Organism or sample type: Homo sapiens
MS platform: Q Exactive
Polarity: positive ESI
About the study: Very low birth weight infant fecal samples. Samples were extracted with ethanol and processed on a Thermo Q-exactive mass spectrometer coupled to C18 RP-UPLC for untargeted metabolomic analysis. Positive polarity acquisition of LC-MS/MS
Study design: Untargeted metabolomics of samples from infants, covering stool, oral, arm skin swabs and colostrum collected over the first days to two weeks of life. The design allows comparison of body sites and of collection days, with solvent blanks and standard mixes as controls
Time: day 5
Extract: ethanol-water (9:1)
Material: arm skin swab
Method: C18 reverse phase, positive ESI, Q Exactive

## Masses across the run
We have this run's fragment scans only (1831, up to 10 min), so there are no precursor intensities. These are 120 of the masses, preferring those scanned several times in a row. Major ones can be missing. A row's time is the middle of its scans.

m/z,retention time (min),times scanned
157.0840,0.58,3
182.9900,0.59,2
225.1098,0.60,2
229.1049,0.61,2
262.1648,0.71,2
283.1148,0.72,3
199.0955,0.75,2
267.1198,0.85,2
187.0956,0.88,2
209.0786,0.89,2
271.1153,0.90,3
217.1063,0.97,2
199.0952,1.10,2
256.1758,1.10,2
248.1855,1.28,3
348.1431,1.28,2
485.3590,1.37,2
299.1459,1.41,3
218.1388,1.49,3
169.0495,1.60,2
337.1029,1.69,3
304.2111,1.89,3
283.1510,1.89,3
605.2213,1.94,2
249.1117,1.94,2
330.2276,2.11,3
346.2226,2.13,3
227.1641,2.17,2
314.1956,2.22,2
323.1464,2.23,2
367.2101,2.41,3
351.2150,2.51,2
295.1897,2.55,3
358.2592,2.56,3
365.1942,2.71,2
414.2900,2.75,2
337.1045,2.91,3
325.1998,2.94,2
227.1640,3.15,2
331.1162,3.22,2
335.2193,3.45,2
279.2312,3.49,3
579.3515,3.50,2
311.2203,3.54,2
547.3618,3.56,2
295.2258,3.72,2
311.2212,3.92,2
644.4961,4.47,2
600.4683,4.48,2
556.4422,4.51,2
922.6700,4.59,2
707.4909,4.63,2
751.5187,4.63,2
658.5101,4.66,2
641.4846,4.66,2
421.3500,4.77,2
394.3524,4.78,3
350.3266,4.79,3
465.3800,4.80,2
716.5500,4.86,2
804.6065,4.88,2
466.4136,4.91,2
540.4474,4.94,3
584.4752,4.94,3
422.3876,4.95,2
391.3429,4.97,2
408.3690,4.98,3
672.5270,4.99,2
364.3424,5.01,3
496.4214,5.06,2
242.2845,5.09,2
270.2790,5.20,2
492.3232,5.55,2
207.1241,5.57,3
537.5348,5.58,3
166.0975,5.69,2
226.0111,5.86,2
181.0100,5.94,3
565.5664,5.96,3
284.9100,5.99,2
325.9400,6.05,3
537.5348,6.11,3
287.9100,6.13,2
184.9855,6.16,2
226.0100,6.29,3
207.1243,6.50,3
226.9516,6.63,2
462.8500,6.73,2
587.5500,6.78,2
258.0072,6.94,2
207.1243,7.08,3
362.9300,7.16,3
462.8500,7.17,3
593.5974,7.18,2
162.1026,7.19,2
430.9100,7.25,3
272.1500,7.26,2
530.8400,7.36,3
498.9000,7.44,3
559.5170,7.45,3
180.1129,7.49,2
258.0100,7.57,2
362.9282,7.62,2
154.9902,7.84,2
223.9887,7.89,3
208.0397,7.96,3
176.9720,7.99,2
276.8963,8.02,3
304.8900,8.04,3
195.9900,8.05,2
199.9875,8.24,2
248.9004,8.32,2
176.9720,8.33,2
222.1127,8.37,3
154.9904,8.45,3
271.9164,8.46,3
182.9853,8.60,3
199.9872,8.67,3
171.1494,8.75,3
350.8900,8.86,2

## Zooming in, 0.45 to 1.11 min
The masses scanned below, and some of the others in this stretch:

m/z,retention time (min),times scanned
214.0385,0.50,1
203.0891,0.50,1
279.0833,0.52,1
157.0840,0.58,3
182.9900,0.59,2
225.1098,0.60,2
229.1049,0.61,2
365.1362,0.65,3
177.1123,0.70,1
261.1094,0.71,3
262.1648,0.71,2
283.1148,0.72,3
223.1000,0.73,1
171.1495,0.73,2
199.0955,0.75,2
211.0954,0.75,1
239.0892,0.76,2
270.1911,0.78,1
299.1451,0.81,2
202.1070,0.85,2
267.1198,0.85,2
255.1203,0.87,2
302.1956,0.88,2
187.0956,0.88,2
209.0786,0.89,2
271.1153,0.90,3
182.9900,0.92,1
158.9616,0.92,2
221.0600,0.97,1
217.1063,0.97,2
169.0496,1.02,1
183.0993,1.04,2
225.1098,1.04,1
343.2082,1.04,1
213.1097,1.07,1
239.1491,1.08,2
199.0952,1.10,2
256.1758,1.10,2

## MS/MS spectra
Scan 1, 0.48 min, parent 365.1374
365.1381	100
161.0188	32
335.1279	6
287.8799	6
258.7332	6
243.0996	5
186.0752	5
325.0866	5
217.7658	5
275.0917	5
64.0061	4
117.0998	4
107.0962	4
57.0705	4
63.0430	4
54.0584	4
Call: Best ion formula, uncertain: C20H22NaO5+. This scan alone may not settle the call.

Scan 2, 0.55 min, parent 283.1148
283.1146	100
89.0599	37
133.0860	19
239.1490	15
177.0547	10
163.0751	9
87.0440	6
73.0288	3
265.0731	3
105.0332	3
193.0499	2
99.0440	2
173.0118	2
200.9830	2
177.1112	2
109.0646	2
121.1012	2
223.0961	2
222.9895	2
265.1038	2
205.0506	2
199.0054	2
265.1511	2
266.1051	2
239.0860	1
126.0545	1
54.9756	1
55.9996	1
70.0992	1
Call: Best ion formula, uncertain: C12H20NaO6+.
Peak formulas, by exact mass:
- 283.1146 C12H20NaO6+ precursor
- 265.1038 C12H18NaO5+ loss of H2O
- 223.0961 C12H15O4+
- 177.1112 C8H17O4+
- 177.0547 C10H9O3+
- 163.0751 C10H11O2+
- 133.0860 C6H13O3+
- 121.1012 C9H13+
- 109.0646 C7H9O+
- 105.0332 C7H5O+
- 99.0440 C5H7O2+
- 89.0599 C4H9O2+
- 87.0440 C4H7O2+
- 73.0288 C3H5O2+

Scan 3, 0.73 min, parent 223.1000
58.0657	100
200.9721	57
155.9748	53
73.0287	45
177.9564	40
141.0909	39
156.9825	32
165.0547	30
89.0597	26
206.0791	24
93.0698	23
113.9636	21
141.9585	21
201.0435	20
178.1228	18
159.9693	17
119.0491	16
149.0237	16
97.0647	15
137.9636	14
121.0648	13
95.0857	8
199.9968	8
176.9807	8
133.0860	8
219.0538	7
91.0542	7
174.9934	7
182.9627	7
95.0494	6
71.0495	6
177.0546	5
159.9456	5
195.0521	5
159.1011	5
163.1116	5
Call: Probably not a sample metabolite as such: iron adduct ion, FeC8H23O3+.

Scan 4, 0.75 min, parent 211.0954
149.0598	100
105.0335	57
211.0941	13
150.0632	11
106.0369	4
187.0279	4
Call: [M+H]+ of C11H14O4; a weak lead is 2-(2-Hydroxyethoxy)ethyl benzoate, O=C(OCCOCCO)c1ccccc1 or something close to it.
Candidates for C11H14O4 [M+H]+, with the chance of each:
- 2-(2-Hydroxyethoxy)ethyl benzoate, O=C(OCCOCCO)c1ccccc1, p=44%
- other, p=56%
Peak formulas, by exact mass:
- 211.0941 C11H15O4+ precursor
- 149.0598 C9H9O2+ loss of C2H6O2
- 105.0335 C7H5O+

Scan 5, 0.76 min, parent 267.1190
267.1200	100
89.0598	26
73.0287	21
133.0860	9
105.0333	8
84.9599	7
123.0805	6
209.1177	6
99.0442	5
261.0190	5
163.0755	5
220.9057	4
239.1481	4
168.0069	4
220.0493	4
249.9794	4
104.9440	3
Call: Best ion formula, uncertain: C12H20NaO5+.
Peak formulas, by exact mass:
- 267.1200 C12H20NaO5+ precursor
- 209.1177 C12H17O3+
- 163.0755 C10H11O2+
- 133.0860 C6H13O3+
- 123.0805 C8H11O+
- 105.0333 C7H5O+
- 99.0442 C5H7O2+
- 89.0598 C4H9O2+
- 73.0287 C3H5O2+

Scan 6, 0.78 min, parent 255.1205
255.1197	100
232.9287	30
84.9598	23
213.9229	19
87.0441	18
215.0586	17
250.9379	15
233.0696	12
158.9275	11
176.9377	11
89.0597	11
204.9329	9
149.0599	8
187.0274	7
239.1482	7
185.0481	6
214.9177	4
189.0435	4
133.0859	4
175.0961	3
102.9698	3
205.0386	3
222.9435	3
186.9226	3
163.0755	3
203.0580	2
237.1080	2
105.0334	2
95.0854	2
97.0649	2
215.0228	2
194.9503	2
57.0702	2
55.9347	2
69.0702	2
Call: Best ion formula, uncertain: C11H20NaO5+. This scan alone may not settle the call.

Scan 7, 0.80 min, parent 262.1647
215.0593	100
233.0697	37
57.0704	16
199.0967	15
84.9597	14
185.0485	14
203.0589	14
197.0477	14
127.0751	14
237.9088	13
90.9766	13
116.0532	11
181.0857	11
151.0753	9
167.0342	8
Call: The ion is C12H24NO5+. This scan alone may not settle the call.

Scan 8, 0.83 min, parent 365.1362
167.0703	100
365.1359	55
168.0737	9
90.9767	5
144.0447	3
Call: Best ion formula, uncertain: C20H22NaO5+. This scan alone may not settle the call.
Peak formulas, by exact mass:
- 365.1359 C20H22NaO5+ precursor
- 167.0703 C9H11O3+

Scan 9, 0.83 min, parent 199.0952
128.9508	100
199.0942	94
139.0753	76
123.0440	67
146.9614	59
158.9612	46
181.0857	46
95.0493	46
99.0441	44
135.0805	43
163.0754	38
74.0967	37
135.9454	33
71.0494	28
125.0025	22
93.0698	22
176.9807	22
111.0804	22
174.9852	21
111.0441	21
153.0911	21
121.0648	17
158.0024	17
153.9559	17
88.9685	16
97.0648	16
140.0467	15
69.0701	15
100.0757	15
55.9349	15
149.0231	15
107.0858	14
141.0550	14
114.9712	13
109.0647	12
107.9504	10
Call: Mass differences fit H2O to 181.0857. Fragments with one fitting formula: 141.0550 C7H9O3+, 107.0858 C8H11+, 93.0698 C7H9+, 71.0494 C4H7O+, 69.0701 C5H9+.

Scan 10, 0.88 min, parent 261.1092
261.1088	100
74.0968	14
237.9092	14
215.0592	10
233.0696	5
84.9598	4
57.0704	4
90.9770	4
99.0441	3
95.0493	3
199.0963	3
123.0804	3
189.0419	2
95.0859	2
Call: Best ion formula, uncertain: C13H18NaO4+. Another ion of the same compound would help confirm this.

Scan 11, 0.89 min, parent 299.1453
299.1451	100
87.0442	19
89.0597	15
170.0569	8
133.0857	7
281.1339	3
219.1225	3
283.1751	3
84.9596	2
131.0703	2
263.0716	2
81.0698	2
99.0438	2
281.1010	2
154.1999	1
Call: Mass differences fit H2O to 281.1339. Fragments with one fitting formula: 89.0597 C4H9O2+, 87.0442 C4H7O2+, 81.0698 C6H9+. Often a marker: 89.0597 (polyethylene glycol unit); isomers are possible.

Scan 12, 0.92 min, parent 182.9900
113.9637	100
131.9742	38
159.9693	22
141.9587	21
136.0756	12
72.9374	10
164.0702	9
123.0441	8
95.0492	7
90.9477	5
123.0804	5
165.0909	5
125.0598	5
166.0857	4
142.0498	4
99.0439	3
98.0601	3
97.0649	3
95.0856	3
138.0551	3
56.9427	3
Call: Likely inorganic or metal-containing ion. This scan alone may not settle the call.

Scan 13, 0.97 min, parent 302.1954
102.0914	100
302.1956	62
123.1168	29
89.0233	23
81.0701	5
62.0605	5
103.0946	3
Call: [M+H]+ of C15H27NO5; best candidate, uncertain: CC1(C)CC(OC(=O)CCC(=O)O)CC(C)(C)N1CCO.
Candidates for C15H27NO5 [M+H]+, with the chance of each:
- CC1(C)CC(OC(=O)CCC(=O)O)CC(C)(C)N1CCO, p=63%
- CC1(C)CC(O)CC(C)(C)N1CCOC(=O)CCC(=O)O, p=5%
- CCON1C(C)(C)CC(OC(=O)CCC(=O)O)CC1(C)C, p=4%
- CC(O)N1C(C)(C)CC(OC(=O)CCC(=O)O)CC1(C)C, p=3%
- other, p=25%
Peak formulas, by exact mass:
- 302.1956 C15H28NO5+ precursor
- 123.1168 C9H15+
- 102.0914 C5H12NO+
- 89.0233 C3H5O3+
- 81.0701 C6H9+
- 62.0605 C2H8NO+

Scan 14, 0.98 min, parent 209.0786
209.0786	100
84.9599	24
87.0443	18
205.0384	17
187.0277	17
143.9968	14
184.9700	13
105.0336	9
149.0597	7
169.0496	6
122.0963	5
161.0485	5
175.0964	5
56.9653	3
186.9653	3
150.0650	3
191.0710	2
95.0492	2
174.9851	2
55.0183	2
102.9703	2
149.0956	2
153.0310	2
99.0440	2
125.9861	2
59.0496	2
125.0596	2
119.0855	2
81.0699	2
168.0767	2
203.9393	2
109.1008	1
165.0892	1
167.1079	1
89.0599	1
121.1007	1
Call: The ion is C9H14NaO4+. Another ion of the same compound would help confirm this.

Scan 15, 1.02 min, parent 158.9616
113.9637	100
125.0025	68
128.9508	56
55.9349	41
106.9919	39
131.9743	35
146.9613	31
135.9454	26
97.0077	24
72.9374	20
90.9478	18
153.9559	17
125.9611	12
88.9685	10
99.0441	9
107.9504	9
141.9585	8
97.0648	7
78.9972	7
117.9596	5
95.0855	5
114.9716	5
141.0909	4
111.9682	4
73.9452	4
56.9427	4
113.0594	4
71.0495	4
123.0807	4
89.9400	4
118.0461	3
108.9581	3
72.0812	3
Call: Likely salt cluster ion.

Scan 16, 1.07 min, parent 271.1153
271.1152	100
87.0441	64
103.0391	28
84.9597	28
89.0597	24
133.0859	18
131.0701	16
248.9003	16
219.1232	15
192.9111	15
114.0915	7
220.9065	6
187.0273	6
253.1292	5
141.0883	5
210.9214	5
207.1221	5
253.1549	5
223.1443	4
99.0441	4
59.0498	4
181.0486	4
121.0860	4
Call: Probably not a sample metabolite as such: magnesium adduct ion, MgC13H20O3Na+.

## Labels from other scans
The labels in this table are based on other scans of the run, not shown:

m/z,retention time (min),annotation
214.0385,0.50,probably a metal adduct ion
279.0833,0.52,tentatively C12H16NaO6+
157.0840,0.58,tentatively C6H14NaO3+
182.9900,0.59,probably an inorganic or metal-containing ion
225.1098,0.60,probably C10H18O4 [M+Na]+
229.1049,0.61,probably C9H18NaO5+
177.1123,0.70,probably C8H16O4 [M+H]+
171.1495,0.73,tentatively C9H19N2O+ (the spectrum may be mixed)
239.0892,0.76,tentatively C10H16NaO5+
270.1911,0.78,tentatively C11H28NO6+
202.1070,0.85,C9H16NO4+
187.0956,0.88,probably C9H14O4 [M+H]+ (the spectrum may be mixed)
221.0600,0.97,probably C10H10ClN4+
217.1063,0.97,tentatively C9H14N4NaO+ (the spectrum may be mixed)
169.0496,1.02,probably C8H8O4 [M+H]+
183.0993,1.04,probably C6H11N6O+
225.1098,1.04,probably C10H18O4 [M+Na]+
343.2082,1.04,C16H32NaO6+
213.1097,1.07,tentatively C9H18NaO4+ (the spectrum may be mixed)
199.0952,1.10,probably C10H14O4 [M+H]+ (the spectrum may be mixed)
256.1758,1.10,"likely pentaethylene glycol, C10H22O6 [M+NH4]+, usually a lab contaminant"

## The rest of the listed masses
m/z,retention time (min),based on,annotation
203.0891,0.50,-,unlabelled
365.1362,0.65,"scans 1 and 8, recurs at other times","tentatively C20H22NaO5+ (perhaps background, or a peak's tail)"
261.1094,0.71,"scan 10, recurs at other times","tentatively C13H18NaO4+ (perhaps background, or a peak's tail)"
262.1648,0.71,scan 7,probably C12H24NO5+
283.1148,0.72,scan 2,tentatively C12H20NaO6+
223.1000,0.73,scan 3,probably an iron adduct ion
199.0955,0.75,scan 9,unlabelled
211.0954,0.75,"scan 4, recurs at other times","tentatively 2-(2-Hydroxyethoxy)ethyl benzoate or an isomer, C11H14O4 [M+H]+, usually a lab contaminant (perhaps background, or a peak's tail)"
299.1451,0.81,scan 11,unlabelled
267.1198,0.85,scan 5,tentatively C12H20NaO5+
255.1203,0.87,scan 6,tentatively C11H20NaO5+
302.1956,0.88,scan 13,"tentatively CC1(C)CC(OC(=O)CCC(=O)O)CC(C)(C)N1CCO, C15H27NO5 [M+H]+, usually a lab contaminant"
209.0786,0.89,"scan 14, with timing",probably [M+Na]+ of the molecule that gives 187.0956 (C9H14O4)
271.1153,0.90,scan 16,probably a magnesium adduct ion
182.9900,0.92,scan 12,probably an inorganic or metal-containing ion
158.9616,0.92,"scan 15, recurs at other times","probably a salt cluster ion (perhaps background, or a peak's tail)"
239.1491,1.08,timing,"probably [M+H]+ of the molecule that gives 256.1758 (likely pentaethylene glycol), usually a lab contaminant"

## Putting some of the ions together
- At 0.88 min, 2 masses probably come from one molecule, C9H14O4: 187.0956 [M+H]+ and 209.0786 [M+Na]+.
- At 1.10 min, 2 masses probably come from one molecule, likely pentaethylene glycol (C10H22O6), usually a lab contaminant: 256.1758 [M+NH4]+ and 239.1491 [M+H]+.